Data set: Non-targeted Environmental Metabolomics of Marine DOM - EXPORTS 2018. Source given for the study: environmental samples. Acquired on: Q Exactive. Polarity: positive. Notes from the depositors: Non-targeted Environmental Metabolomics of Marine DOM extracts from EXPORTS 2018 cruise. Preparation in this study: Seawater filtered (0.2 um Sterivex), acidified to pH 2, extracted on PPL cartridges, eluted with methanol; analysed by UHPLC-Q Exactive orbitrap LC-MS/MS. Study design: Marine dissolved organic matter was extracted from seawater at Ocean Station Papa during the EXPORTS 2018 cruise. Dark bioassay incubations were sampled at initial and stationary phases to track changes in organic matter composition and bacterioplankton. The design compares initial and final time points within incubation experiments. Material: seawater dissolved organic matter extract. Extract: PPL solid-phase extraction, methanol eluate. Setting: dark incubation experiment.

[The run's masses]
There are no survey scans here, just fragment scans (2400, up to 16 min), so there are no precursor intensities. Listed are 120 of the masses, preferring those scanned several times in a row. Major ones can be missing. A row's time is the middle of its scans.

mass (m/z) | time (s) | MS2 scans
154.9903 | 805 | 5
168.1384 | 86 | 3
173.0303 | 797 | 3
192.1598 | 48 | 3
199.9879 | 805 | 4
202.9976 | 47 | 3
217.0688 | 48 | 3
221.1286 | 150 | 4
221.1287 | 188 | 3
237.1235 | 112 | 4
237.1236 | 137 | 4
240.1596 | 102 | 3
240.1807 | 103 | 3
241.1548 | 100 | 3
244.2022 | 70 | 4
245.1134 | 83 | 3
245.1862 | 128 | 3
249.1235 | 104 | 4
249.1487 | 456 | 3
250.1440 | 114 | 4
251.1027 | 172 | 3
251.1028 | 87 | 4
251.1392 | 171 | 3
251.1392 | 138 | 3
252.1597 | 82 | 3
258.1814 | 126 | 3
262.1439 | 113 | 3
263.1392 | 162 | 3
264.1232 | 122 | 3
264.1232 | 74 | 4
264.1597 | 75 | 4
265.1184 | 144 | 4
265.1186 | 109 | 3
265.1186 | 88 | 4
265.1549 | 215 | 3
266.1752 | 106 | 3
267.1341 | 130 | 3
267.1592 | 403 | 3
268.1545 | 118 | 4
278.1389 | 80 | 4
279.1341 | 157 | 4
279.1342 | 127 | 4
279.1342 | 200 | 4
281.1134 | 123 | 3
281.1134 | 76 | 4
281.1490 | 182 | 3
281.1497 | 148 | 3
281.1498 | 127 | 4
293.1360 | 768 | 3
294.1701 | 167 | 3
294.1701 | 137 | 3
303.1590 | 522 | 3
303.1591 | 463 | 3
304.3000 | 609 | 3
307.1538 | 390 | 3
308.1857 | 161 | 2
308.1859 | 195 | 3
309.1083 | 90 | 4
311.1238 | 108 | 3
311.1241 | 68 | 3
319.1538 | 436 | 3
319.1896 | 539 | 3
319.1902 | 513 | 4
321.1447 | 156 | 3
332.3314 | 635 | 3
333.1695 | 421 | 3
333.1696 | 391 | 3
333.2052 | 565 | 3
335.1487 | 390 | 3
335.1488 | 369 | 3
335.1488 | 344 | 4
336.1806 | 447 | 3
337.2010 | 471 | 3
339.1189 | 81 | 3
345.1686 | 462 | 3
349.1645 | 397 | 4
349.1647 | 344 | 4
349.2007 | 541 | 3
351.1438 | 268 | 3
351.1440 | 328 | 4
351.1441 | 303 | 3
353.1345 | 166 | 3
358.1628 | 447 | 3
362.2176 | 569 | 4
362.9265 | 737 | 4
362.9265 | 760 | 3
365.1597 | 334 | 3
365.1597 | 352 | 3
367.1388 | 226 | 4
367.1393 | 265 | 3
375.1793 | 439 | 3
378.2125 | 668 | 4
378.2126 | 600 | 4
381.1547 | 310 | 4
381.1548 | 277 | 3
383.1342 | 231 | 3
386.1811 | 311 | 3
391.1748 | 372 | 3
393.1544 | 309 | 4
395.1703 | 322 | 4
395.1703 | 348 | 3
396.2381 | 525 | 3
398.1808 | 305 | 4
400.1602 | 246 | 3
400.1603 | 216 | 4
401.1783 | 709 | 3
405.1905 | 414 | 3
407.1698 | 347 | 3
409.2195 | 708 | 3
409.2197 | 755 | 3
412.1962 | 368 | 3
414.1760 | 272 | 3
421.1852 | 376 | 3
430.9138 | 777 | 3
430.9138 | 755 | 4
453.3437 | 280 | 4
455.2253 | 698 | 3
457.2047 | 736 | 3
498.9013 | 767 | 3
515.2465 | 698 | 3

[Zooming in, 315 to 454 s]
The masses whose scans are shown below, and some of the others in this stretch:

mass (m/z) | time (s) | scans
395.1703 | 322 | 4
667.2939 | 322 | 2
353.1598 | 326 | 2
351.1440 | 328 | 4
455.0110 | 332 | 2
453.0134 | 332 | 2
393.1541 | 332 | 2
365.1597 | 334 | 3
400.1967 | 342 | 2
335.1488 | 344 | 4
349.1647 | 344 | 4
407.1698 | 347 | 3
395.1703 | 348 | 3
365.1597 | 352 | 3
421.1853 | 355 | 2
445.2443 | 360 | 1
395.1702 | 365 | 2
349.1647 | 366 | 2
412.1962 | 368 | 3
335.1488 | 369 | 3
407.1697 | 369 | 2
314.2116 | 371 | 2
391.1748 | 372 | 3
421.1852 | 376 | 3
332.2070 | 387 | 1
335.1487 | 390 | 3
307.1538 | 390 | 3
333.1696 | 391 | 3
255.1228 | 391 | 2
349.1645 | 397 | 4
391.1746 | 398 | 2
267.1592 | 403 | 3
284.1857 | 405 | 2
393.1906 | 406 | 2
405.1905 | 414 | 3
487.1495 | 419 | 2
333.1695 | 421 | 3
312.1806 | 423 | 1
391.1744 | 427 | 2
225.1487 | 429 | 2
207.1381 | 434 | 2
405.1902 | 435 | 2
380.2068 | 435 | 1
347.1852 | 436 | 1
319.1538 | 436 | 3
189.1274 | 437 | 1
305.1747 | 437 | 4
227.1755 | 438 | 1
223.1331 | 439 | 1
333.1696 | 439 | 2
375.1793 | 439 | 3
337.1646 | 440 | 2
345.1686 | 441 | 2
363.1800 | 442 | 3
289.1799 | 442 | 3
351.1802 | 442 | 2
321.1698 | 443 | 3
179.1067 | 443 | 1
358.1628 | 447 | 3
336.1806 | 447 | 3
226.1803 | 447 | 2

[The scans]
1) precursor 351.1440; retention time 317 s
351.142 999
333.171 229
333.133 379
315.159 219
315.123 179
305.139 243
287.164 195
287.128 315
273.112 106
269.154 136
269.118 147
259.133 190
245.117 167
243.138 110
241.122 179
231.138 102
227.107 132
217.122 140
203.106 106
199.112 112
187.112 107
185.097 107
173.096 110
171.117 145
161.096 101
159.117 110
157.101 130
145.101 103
Ion formula C18H23O7+; adduct and structure open.
Assigned peaks: 145.101 = C11H13+ | 157.101 = C12H13+ | 159.117 = C12H15+ | 161.096 = C11H13O+ | 171.117 = C13H15+ | 173.096 = C12H13O+ | 185.097 = C13H13O+ | 187.112 = C13H15O+ | 199.112 = C14H15O+ | 203.106 = C13H15O2+ | 217.122 = C14H17O2+ | 227.107 = C15H15O2+ | 231.138 = C15H19O2+ | 241.122 = C16H17O2+ | 243.138 = C16H19O2+ | 245.117 = C15H17O3+ | 259.133 = C16H19O3+ loss of C2H4O4 | 269.118 = C17H17O3+ | 273.112 = C16H17O4+ loss of C2H6O3 | 287.128 = C17H19O4+ loss of CH2O2 + H2O | 305.139 = C17H21O5+ loss of CH2O2 | 315.123 = C18H19O5+ loss of 2 H2O | 333.133 = C18H21O6+ loss of H2O | 351.142 = C18H23O7+ (precursor)

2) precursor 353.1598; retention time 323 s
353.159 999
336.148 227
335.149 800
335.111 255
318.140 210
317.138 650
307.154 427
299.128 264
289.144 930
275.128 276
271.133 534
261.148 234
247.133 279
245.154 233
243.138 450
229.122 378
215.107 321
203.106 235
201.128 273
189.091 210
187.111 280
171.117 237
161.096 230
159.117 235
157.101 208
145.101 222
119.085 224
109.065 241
Ion formula C18H25O7+; adduct and structure open.
Assigned peaks: 109.065 = C7H9O+ | 119.085 = C9H11+ | 145.101 = C11H13+ | 157.101 = C12H13+ | 159.117 = C12H15+ | 161.096 = C11H13O+ | 171.117 = C13H15+ | 187.111 = C13H15O+ | 189.091 = C12H13O2+ | 201.128 = C14H17O+ | 203.106 = C13H15O2+ | 215.107 = C14H15O2+ | 229.122 = C15H17O2+ | 243.138 = C16H19O2+ | 245.154 = C16H21O2+ | 247.133 = C15H19O3+ | 261.148 = C16H21O3+ loss of C2H4O4 | 271.133 = C17H19O3+ | 275.128 = C16H19O4+ loss of C2H6O3 | 289.144 = C17H21O4+ loss of CH2O2 + H2O | 299.128 = C18H19O4+ loss of 3 H2O | 307.154 = C17H23O5+ loss of CH2O2 | 317.138 = C18H21O5+ loss of 2 H2O | 335.149 = C18H23O6+ loss of H2O | 353.159 = C18H25O7+ (precursor)

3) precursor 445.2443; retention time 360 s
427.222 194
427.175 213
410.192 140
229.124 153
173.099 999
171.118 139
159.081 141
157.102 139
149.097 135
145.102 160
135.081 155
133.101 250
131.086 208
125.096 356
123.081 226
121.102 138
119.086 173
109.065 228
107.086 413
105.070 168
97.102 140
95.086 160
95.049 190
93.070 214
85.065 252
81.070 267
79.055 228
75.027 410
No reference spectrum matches. Tentative formulas, best first: C23H41O4S2+ 0.84. If right, neutral C23H40O4S2, [M+H]+. If C23H41O4S2+: assigned product ions: 173.099 C9H17OS+, 171.118 C13H15+, 159.081 C11H11O+, 149.097 C10H13O+, 145.102 C11H13+, 135.081 C9H11O+, 133.101 C10H13+, 131.086 C10H11+, 125.096 C8H13O+, 121.102 C9H13+, 119.086 C9H11+, 109.065 C7H9O+, 107.086 C8H11+, 105.070 C8H9+, 97.102 C7H13+, 95.086 C7H11+, 95.049 C6H7O+, 93.070 C7H9+, 85.065 C5H9O+, 81.070 C6H9+, 79.055 C6H7+, 75.027 C3H7S+.

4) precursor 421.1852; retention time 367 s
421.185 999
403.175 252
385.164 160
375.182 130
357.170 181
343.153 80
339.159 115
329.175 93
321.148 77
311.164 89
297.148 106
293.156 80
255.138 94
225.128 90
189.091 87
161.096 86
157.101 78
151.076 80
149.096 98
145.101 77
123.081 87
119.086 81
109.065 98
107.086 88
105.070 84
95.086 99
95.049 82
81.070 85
Ion C22H29O8+, likely [M+H]+ of C22H28O8; structure open.
Assigned peaks: 81.070 = C6H9+ | 95.049 = C6H7O+ | 95.086 = C7H11+ | 105.070 = C8H9+ | 107.086 = C8H11+ | 109.065 = C7H9O+ | 119.086 = C9H11+ | 145.101 = C11H13+ | 149.096 = C10H13O+ | 151.076 = C9H11O2+ | 157.101 = C12H13+ | 161.096 = C11H13O+ | 189.091 = C12H13O2+ | 225.128 = C16H17O+ | 255.138 = C17H19O2+ | 297.148 = C19H21O3+ | 311.164 = C20H23O3+ | 321.148 = C21H21O3+ | 329.175 = C20H25O4+ loss of C2H4O4 | 339.159 = C21H23O4+ | 343.153 = C20H23O5+ loss of C2H6O3 | 357.170 = C21H25O5+ loss of CH2O2 + H2O | 385.164 = C22H25O6+ loss of 2 H2O | 403.175 = C22H27O7+ loss of H2O | 421.185 = C22H29O8+ (precursor)

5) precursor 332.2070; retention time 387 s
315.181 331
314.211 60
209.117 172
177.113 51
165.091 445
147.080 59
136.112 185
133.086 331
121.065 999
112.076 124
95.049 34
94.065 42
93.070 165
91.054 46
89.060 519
Ion formula C16H30NO6+; adduct and structure open. Likely class: Phenol ethers.
Assigned peaks: 89.060 = C4H9O2+ | 91.054 = C7H7+ | 93.070 = C7H9+ | 121.065 = C8H9O+ | 133.086 = C6H13O3+ | 147.080 = C10H11O+ | 165.091 = C10H13O2+ | 177.113 = C8H17O4+ | 315.181 = C16H27O6+ loss of NH3

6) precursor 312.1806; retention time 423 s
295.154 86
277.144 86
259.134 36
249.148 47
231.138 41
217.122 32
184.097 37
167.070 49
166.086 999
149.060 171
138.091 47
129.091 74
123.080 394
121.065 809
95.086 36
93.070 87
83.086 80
Ion formula C16H26NO5+; adduct and structure open.
Assigned peaks: 83.086 = C6H11+ | 93.070 = C7H9+ | 121.065 = C8H9O+ | 129.091 = C7H13O2+ | 149.060 = C9H9O2+ | 166.086 = C9H12NO2+ | 167.070 = C9H11O3+ | 231.138 = C15H19O2+ | 249.148 = C15H21O3+ loss of CH5NO2 | 277.144 = C16H21O4+ loss of H2O + NH3 | 295.154 = C16H23O5+ loss of NH3

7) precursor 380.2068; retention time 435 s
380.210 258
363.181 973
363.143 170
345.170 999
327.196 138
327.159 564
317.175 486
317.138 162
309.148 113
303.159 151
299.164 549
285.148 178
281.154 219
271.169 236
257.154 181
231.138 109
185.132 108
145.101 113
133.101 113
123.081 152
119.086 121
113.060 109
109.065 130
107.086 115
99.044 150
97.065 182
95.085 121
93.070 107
Ion C20H30NO6+, likely [M+NH4]+ of C20H26O6; structure open.
Assigned peaks: 93.070 = C7H9+ | 95.085 = C7H11+ | 97.065 = C6H9O+ | 99.044 = C5H7O2+ | 107.086 = C8H11+ | 109.065 = C7H9O+ | 113.060 = C6H9O2+ | 119.086 = C9H11+ | 133.101 = C10H13+ | 145.101 = C11H13+ | 185.132 = C14H17+ | 231.138 = C15H19O2+ | 257.154 = C17H21O2+ | 271.169 = C18H23O2+ | 281.154 = C19H21O2+ | 285.148 = C18H21O3+ | 299.164 = C19H23O3+ | 303.159 = C18H23O4+ loss of C2H7NO2 | 309.148 = C20H21O3+ | 317.138 = C18H21O5+ | 317.175 = C19H25O4+ loss of CH5NO2 | 327.159 = C20H23O4+ loss of 2 H2O + NH3 | 345.170 = C20H25O5+ loss of H2O + NH3 | 363.181 = C20H27O6+ loss of NH3 | 380.210 = C20H30NO6+ (precursor)

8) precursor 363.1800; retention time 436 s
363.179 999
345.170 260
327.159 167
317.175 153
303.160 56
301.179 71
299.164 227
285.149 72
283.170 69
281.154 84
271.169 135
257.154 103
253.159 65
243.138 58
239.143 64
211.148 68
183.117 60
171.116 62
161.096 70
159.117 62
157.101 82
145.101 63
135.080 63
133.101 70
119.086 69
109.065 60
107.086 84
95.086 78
Ion formula C20H27O6+; adduct and structure open.
Assigned peaks: 95.086 = C7H11+ | 107.086 = C8H11+ | 109.065 = C7H9O+ | 119.086 = C9H11+ | 133.101 = C10H13+ | 135.080 = C9H11O+ | 145.101 = C11H13+ | 157.101 = C12H13+ | 159.117 = C12H15+ | 161.096 = C11H13O+ | 171.116 = C13H15+ | 183.117 = C14H15+ | 211.148 = C16H19+ | 239.143 = C17H19O+ | 243.138 = C16H19O2+ | 253.159 = C18H21O+ | 257.154 = C17H21O2+ | 271.169 = C18H23O2+ loss of C2H4O4 | 281.154 = C19H21O2+ | 283.170 = C19H23O2+ loss of CH4O4 | 285.149 = C18H21O3+ loss of C2H6O3 | 299.164 = C19H23O3+ loss of CH2O2 + H2O | 301.179 = C19H25O3+ loss of CH2O3 | 303.160 = C18H23O4+ loss of C2H4O2 | 317.175 = C19H25O4+ loss of CH2O2 | 327.159 = C20H23O4+ loss of 2 H2O | 345.170 = C20H25O5+ loss of H2O | 363.179 = C20H27O6+ (precursor)

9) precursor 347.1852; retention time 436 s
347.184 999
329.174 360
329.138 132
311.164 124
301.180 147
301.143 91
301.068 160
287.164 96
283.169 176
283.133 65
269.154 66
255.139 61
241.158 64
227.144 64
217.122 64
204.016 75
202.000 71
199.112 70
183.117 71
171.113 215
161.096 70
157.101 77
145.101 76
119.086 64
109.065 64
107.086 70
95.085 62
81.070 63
Ion formula C20H27O5+; adduct and structure open.
Assigned peaks: 81.070 = C6H9+ | 95.085 = C7H11+ | 107.086 = C8H11+ | 109.065 = C7H9O+ | 119.086 = C9H11+ | 145.101 = C11H13+ | 157.101 = C12H13+ | 161.096 = C11H13O+ | 183.117 = C14H15+ | 199.112 = C14H15O+ | 217.122 = C14H17O2+ | 227.144 = C16H19O+ | 255.139 = C17H19O2+ loss of C3H8O3 | 269.154 = C18H21O2+ loss of C2H6O3 | 283.133 = C18H19O3+ | 283.169 = C19H23O2+ loss of CH2O2 + H2O | 287.164 = C18H23O3+ loss of C2H4O2 | 301.143 = C18H21O4+ loss of C2H6O | 301.180 = C19H25O3+ loss of CH2O2 | 311.164 = C20H23O3+ loss of 2 H2O | 329.174 = C20H25O4+ loss of H2O | 347.184 = C20H27O5+ (precursor)

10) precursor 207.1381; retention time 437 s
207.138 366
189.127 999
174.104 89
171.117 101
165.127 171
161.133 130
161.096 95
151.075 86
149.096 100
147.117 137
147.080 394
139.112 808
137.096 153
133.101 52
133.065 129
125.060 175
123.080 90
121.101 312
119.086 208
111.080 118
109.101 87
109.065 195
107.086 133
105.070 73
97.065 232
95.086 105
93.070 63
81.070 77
Ion C13H19O2+, likely [M+H]+ of C13H18O2; structure open.
Assigned peaks: 81.070 = C6H9+ | 93.070 = C7H9+ | 95.086 = C7H11+ | 97.065 = C6H9O+ | 105.070 = C8H9+ | 107.086 = C8H11+ | 109.065 = C7H9O+ loss of C6H10O | 109.101 = C8H13+ loss of C5H6O2 | 111.080 = C7H11O+ loss of C6H8O | 119.086 = C9H11+ loss of C4H8O2 | 121.101 = C9H13+ loss of C4H6O2 | 125.060 = C7H9O2+ loss of C6H10 | 133.065 = C9H9O+ loss of C4H10O | 133.101 = C10H13+ loss of C3H6O2 | 137.096 = C9H13O+ loss of C4H6O | 139.112 = C9H15O+ loss of C4H4O | 147.080 = C10H11O+ loss of C3H8O | 147.117 = C11H15+ loss of C2H4O2 | 149.096 = C10H13O+ loss of C3H6O | 151.075 = C9H11O2+ loss of C4H8 | 161.096 = C11H13O+ loss of C2H6O | 161.133 = C12H17+ loss of CH2O2 | 165.127 = C11H17O+ loss of C2H2O | 171.117 = C13H15+ loss of 2 H2O | 189.127 = C13H17O+ loss of H2O | 207.138 = C13H19O2+ (precursor)

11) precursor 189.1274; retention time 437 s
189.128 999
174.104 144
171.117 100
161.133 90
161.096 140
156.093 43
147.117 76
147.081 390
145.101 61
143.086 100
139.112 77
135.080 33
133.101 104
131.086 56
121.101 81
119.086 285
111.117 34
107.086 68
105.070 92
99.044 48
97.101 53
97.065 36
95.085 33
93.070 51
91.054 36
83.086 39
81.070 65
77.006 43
Comes out with scan 10, and together they fit one molecule, C13H18O2, as [M+H]+ there and [M+H-H2O]+ here. The ion is then C13H17O+.
Assigned peaks: 81.070 = C6H9+ | 83.086 = C6H11+ | 91.054 = C7H7+ loss of C6H10O | 93.070 = C7H9+ loss of C6H8O | 95.085 = C7H11+ loss of C6H6O | 97.065 = C6H9O+ loss of C7H8 | 97.101 = C7H13+ loss of C6H4O | 105.070 = C8H9+ loss of C5H8O | 107.086 = C8H11+ loss of C5H6O | 119.086 = C9H11+ loss of C4H6O | 121.101 = C9H13+ loss of C4H4O | 131.086 = C10H11+ loss of C3H6O | 133.101 = C10H13+ loss of C3H4O | 135.080 = C9H11O+ loss of C4H6 | 139.112 = C9H15O+ loss of C4H2 | 143.086 = C11H11+ loss of C2H6O | 145.101 = C11H13+ loss of C2H4O | 147.081 = C10H11O+ loss of C3H6 | 147.117 = C11H15+ loss of C2H2O | 156.093 = C12H12+• | 161.096 = C11H13O+ loss of C2H4 | 161.133 = C12H17+ loss of CO | 171.117 = C13H15+ loss of H2O | 174.104 = C12H14O+• | 189.128 = C13H17O+ (precursor)

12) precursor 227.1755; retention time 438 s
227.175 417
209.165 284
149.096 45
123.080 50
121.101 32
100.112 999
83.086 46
Ion formula C12H23N2O2+; adduct and structure open.
Assigned peaks: 83.086 = C6H11+ | 100.112 = C6H14N+ | 149.096 = C10H13O+ | 209.165 = C12H21N2O+ loss of H2O | 227.175 = C12H23N2O2+ (precursor)

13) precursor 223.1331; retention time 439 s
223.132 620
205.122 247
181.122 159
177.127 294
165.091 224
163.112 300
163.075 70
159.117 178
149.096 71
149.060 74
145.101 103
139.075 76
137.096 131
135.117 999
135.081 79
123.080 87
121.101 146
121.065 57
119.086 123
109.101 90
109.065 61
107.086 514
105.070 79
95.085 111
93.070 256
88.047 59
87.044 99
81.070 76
Ion C13H19O3+, likely [M+H]+ of C13H18O3; structure open.
Assigned peaks: 81.070 = C6H9+ | 87.044 = C4H7O2+ | 93.070 = C7H9+ | 95.085 = C7H11+ | 105.070 = C8H9+ | 107.086 = C8H11+ | 109.065 = C7H9O+ | 109.101 = C8H13+ | 119.086 = C9H11+ | 121.065 = C8H9O+ | 121.101 = C9H13+ | 135.081 = C9H11O+ loss of C4H8O2 | 135.117 = C10H15+ loss of C3H4O3 | 137.096 = C9H13O+ loss of C4H6O2 | 139.075 = C8H11O2+ loss of C5H8O | 145.101 = C11H13+ loss of C2H6O3 | 149.060 = C9H9O2+ loss of C4H10O | 149.096 = C10H13O+ loss of C3H6O2 | 159.117 = C12H15+ loss of CH2O2 + H2O | 163.075 = C10H11O2+ loss of C3H8O | 163.112 = C11H15O+ loss of C2H4O2 | 165.091 = C10H13O2+ loss of C3H6O | 177.127 = C12H17O+ loss of CH2O2 | 181.122 = C11H17O2+ loss of C2H2O | 205.122 = C13H17O2+ loss of H2O | 223.132 = C13H19O3+ (precursor)

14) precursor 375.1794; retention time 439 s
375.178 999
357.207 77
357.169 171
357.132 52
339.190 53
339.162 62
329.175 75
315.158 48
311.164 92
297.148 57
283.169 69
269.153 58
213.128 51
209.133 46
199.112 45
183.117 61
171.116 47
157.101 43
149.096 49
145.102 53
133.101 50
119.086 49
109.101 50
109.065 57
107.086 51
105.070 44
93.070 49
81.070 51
Ion formula C21H27O6+; adduct and structure open.
Assigned peaks: 81.070 = C6H9+ | 93.070 = C7H9+ | 105.070 = C8H9+ | 107.086 = C8H11+ | 109.065 = C7H9O+ | 109.101 = C8H13+ | 119.086 = C9H11+ | 133.101 = C10H13+ | 145.102 = C11H13+ | 149.096 = C10H13O+ | 157.101 = C12H13+ | 171.116 = C13H15+ | 183.117 = C14H15+ | 199.112 = C14H15O+ | 209.133 = C16H17+ | 213.128 = C15H17O+ | 269.153 = C18H21O2+ | 283.169 = C19H23O2+ loss of C2H4O4 | 297.148 = C19H21O3+ loss of C2H6O3 | 311.164 = C20H23O3+ loss of CH2O2 + H2O | 315.158 = C19H23O4+ loss of C2H4O2 | 329.175 = C20H25O4+ loss of CH2O2 | 357.169 = C21H25O5+ loss of H2O | 375.178 = C21H27O6+ (precursor)

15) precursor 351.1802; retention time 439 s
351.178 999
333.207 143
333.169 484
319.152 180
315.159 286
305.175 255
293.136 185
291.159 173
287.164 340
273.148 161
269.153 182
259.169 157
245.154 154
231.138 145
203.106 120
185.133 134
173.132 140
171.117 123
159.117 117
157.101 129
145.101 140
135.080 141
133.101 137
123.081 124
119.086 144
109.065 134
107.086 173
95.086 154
Ion C19H27O6+, likely [M+H]+ of C19H26O6; structure open.
Assigned peaks: 95.086 = C7H11+ | 107.086 = C8H11+ | 109.065 = C7H9O+ | 119.086 = C9H11+ | 133.101 = C10H13+ | 135.080 = C9H11O+ | 145.101 = C11H13+ | 157.101 = C12H13+ | 159.117 = C12H15+ | 171.117 = C13H15+ | 173.132 = C13H17+ | 185.133 = C14H17+ | 203.106 = C13H15O2+ | 231.138 = C15H19O2+ | 245.154 = C16H21O2+ | 259.169 = C17H23O2+ loss of C2H4O4 | 269.153 = C18H21O2+ | 273.148 = C17H21O3+ loss of C2H6O3 | 287.164 = C18H23O3+ loss of CH2O2 + H2O | 291.159 = C17H23O4+ loss of C2H4O2 | 305.175 = C18H25O4+ loss of CH2O2 | 315.159 = C19H23O4+ loss of 2 H2O | 333.169 = C19H25O5+ loss of H2O | 351.178 = C19H27O6+ (precursor)

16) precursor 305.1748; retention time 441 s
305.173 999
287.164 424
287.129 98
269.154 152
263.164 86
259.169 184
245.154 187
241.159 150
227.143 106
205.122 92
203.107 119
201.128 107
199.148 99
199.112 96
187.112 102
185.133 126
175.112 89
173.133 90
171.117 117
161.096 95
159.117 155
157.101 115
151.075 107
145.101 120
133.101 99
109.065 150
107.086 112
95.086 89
Ion formula C18H25O4+; adduct and structure open.
Assigned peaks: 95.086 = C7H11+ | 107.086 = C8H11+ | 109.065 = C7H9O+ | 133.101 = C10H13+ | 145.101 = C11H13+ | 151.075 = C9H11O2+ | 157.101 = C12H13+ | 159.117 = C12H15+ | 161.096 = C11H13O+ | 171.117 = C13H15+ | 173.133 = C13H17+ | 175.112 = C12H15O+ | 185.133 = C14H17+ | 187.112 = C13H15O+ | 199.112 = C14H15O+ | 199.148 = C15H19+ | 201.128 = C14H17O+ | 203.107 = C13H15O2+ | 205.122 = C13H17O2+ | 227.143 = C16H19O+ loss of C2H6O3 | 241.159 = C17H21O+ loss of CH2O2 + H2O | 245.154 = C16H21O2+ loss of C2H4O2 | 259.169 = C17H23O2+ loss of CH2O2 | 263.164 = C16H23O3+ loss of C2H2O | 269.154 = C18H21O2+ loss of 2 H2O | 287.164 = C18H23O3+ loss of H2O | 305.173 = C18H25O4+ (precursor)

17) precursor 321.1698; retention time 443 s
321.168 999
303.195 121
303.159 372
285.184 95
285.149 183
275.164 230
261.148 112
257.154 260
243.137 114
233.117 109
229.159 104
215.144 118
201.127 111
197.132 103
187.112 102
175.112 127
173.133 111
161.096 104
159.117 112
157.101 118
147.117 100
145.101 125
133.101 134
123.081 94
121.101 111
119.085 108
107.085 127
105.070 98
Ion C18H25O5+, likely [M+H]+ of C18H24O5; structure open.
Assigned peaks: 105.070 = C8H9+ | 107.085 = C8H11+ | 119.085 = C9H11+ | 121.101 = C9H13+ | 133.101 = C10H13+ | 145.101 = C11H13+ | 147.117 = C11H15+ | 157.101 = C12H13+ | 159.117 = C12H15+ | 161.096 = C11H13O+ | 173.133 = C13H17+ | 175.112 = C12H15O+ | 187.112 = C13H15O+ | 197.132 = C15H17+ | 201.127 = C14H17O+ | 215.144 = C15H19O+ | 229.159 = C16H21O+ loss of C2H4O4 | 233.117 = C14H17O3+ loss of C4H8O2 | 243.137 = C16H19O2+ loss of C2H6O3 | 257.154 = C17H21O2+ loss of CH2O2 + H2O | 261.148 = C16H21O3+ loss of C2H4O2 | 275.164 = C17H23O3+ loss of CH2O2 | 285.149 = C18H21O3+ loss of 2 H2O | 303.159 = C18H23O4+ loss of H2O | 321.168 = C18H25O5+ (precursor)

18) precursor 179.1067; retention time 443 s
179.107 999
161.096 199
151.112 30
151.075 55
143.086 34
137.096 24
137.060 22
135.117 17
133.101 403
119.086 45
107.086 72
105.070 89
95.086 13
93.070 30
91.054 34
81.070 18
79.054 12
Ion formula C11H15O2+; adduct and structure open.
Assigned peaks: 81.070 = C6H9+ loss of C5H6O2 | 91.054 = C7H7+ loss of C4H8O2 | 93.070 = C7H9+ loss of C4H6O2 | 105.070 = C8H9+ loss of C3H6O2 | 107.086 = C8H11+ loss of C3H4O2 | 119.086 = C9H11+ loss of C2H4O2 | 133.101 = C10H13+ loss of CH2O2 | 135.117 = C10H15+ loss of CO2 | 137.060 = C8H9O2+ loss of C3H6 | 137.096 = C9H13O+ loss of C2H2O | 143.086 = C11H11+ loss of 2 H2O | 151.075 = C9H11O2+ loss of C2H4 | 151.112 = C10H15O+ loss of CO | 161.096 = C11H13O+ loss of H2O | 179.107 = C11H15O2+ (precursor)

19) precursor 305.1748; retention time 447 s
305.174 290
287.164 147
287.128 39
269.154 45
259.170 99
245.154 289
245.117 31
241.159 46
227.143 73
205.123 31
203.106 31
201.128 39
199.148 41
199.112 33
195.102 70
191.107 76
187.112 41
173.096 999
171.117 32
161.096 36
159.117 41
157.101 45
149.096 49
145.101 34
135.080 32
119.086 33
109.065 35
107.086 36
Ion formula C18H25O4+; adduct and structure open.
Assigned peaks: 149.096 = C10H13O+ | 157.101 = C12H13+ | 159.117 = C12H15+ | 173.096 = C12H13O+ | 187.112 = C13H15O+ | 191.107 = C12H15O2+ | 195.102 = C11H15O3+ | 199.148 = C15H19+ | 227.143 = C16H19O+ loss of C2H6O3 | 241.159 = C17H21O+ loss of CH2O2 + H2O | 245.154 = C16H21O2+ loss of C2H4O2 | 259.170 = C17H23O2+ loss of CH2O2 | 269.154 = C18H21O2+ loss of 2 H2O | 287.164 = C18H23O3+ loss of H2O | 305.174 = C18H25O4+ (precursor)

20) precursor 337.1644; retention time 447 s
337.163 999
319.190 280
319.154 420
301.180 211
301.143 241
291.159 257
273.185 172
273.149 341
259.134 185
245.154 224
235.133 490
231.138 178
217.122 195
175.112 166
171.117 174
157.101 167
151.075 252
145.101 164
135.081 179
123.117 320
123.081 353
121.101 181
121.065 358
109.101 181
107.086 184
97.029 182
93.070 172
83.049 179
Ion formula C18H25O6+; adduct and structure open.
Assigned peaks: 83.049 = C5H7O+ | 93.070 = C7H9+ | 97.029 = C5H5O2+ | 107.086 = C8H11+ | 109.101 = C8H13+ | 121.065 = C8H9O+ | 121.101 = C9H13+ | 123.117 = C9H15+ | 135.081 = C9H11O+ | 145.101 = C11H13+ | 151.075 = C9H11O2+ | 157.101 = C12H13+ | 171.117 = C13H15+ | 175.112 = C12H15O+ | 217.122 = C14H17O2+ | 231.138 = C15H19O2+ | 235.133 = C14H19O3+ | 245.154 = C16H21O2+ loss of C2H4O4 | 259.134 = C16H19O3+ loss of C2H6O3 | 273.149 = C17H21O3+ loss of CH2O2 + H2O | 291.159 = C17H23O4+ loss of CH2O2 | 301.143 = C18H21O4+ loss of 2 H2O | 319.154 = C18H23O5+ loss of H2O | 337.163 = C18H25O6+ (precursor)

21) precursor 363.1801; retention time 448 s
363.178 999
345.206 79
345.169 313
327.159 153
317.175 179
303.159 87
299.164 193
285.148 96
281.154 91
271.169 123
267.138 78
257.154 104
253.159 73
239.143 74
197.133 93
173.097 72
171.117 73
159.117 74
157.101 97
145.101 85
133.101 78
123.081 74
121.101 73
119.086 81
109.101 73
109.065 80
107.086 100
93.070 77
Ion C20H27O6+, likely [M+H]+ of C20H26O6; structure open.
Assigned peaks: 93.070 = C7H9+ | 107.086 = C8H11+ | 109.065 = C7H9O+ | 109.101 = C8H13+ | 119.086 = C9H11+ | 121.101 = C9H13+ | 133.101 = C10H13+ | 145.101 = C11H13+ | 157.101 = C12H13+ | 159.117 = C12H15+ | 171.117 = C13H15+ | 173.097 = C12H13O+ | 197.133 = C15H17+ | 239.143 = C17H19O+ | 253.159 = C18H21O+ | 257.154 = C17H21O2+ | 267.138 = C18H19O2+ | 271.169 = C18H23O2+ loss of C2H4O4 | 281.154 = C19H21O2+ | 285.148 = C18H21O3+ loss of C2H6O3 | 299.164 = C19H23O3+ loss of CH2O2 + H2O | 303.159 = C18H23O4+ loss of C2H4O2 | 317.175 = C19H25O4+ loss of CH2O2 | 327.159 = C20H23O4+ loss of 2 H2O | 345.169 = C20H25O5+ loss of H2O | 363.178 = C20H27O6+ (precursor)

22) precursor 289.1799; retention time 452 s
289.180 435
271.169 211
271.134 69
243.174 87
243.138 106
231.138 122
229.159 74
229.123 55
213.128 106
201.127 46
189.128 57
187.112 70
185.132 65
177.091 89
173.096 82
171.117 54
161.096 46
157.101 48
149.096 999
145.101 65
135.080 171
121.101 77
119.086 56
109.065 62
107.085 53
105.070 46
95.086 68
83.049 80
Ion formula C18H25O3+; adduct and structure open.
Assigned peaks: 83.049 = C5H7O+ | 95.086 = C7H11+ | 105.070 = C8H9+ | 107.085 = C8H11+ | 109.065 = C7H9O+ | 119.086 = C9H11+ | 121.101 = C9H13+ | 135.080 = C9H11O+ | 145.101 = C11H13+ | 149.096 = C10H13O+ | 157.101 = C12H13+ | 161.096 = C11H13O+ | 171.117 = C13H15+ | 173.096 = C12H13O+ | 177.091 = C11H13O2+ | 185.132 = C14H17+ | 187.112 = C13H15O+ | 189.128 = C13H17O+ | 201.127 = C14H17O+ loss of C4H8O2 | 213.128 = C15H17O+ loss of C3H8O2 | 229.123 = C15H17O2+ loss of C3H8O | 229.159 = C16H21O+ loss of C2H4O2 | 231.138 = C15H19O2+ loss of C3H6O | 243.138 = C16H19O2+ loss of C2H6O | 243.174 = C17H23O+ loss of CH2O2 | 271.169 = C18H23O2+ loss of H2O | 289.180 = C18H25O3+ (precursor)

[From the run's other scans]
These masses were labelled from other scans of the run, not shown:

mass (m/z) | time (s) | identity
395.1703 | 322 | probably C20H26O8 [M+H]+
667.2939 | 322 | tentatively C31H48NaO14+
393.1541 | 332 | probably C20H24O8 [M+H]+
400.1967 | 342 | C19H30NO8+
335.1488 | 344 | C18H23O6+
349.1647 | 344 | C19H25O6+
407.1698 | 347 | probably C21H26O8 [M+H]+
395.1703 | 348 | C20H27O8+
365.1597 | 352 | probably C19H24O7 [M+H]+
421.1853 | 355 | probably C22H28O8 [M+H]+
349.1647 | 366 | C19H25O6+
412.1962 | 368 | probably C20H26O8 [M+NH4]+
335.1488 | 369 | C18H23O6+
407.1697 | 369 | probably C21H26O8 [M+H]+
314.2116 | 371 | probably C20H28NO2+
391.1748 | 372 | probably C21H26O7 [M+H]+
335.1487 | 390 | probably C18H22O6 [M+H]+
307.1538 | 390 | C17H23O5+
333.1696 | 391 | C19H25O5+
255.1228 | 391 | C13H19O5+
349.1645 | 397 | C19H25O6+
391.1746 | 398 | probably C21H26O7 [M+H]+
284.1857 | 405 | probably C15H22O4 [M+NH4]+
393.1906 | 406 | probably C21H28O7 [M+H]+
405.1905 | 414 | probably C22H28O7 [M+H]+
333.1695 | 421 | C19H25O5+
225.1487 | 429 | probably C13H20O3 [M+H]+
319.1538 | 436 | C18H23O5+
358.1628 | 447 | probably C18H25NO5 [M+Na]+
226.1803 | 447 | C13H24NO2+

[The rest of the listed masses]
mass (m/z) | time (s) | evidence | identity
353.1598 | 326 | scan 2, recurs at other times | C18H25O7+ (perhaps background, or a peak's tail)
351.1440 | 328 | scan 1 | C18H23O7+
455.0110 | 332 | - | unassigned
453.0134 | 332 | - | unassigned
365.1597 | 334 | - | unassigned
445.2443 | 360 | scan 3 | unassigned
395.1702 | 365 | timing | probably [M+H]+ of the molecule that gives 412.1962 (C20H26O8)
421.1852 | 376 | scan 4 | probably C22H28O8 [M+H]+
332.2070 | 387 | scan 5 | C16H30NO6+
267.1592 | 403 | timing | probably [M+H]+ of the molecule that gives 284.1857 (C15H22O4)
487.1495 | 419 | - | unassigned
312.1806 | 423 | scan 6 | C16H26NO5+
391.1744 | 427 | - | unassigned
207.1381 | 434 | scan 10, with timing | probably [M+H-H2O]+ of the molecule that gives 225.1487 (C13H20O3)
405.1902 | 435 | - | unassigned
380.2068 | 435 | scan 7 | probably C20H26O6 [M+NH4]+
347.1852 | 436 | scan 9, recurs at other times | C20H27O5+ (perhaps background, or a peak's tail)
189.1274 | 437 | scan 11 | C13H17O+
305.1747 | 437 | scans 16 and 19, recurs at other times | C18H25O4+ (perhaps background, or a peak's tail)
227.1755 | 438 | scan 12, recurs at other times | C12H23N2O2+ (perhaps background, or a peak's tail)
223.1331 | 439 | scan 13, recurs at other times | probably C13H18O3 [M+H]+ (perhaps background, or a peak's tail)
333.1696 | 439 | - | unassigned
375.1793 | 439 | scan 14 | C21H27O6+
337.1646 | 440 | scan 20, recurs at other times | C18H25O6+ (perhaps background, or a peak's tail)
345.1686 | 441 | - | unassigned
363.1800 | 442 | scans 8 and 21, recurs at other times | probably C20H26O6 [M+H]+ (perhaps background, or a peak's tail)
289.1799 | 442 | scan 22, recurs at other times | C18H25O3+ (perhaps background, or a peak's tail)
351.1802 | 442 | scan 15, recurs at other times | probably C19H26O6 [M+H]+ (perhaps background, or a peak's tail)
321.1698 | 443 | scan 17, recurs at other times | probably C18H24O5 [M+H]+ (perhaps background, or a peak's tail)
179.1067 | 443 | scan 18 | C11H15O2+
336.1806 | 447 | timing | probably [M+H]+ of the molecule that gives 358.1628 (C18H25NO5)

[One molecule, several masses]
- At 368 s, 2 masses probably come from one molecule, C20H26O8: 412.1962 [M+NH4]+ and 395.1702 [M+H]+.
- At 405 s, 2 masses probably come from one molecule, C15H22O4: 284.1857 [M+NH4]+ and 267.1592 [M+H]+.
- At 429 s, 2 masses probably come from one molecule, C13H20O3: 225.1487 [M+H]+ and 207.1381 [M+H-H2O]+.
- At 447 s, 2 masses probably come from one molecule, C18H25NO5: 358.1628 [M+Na]+ and 336.1806 [M+H]+.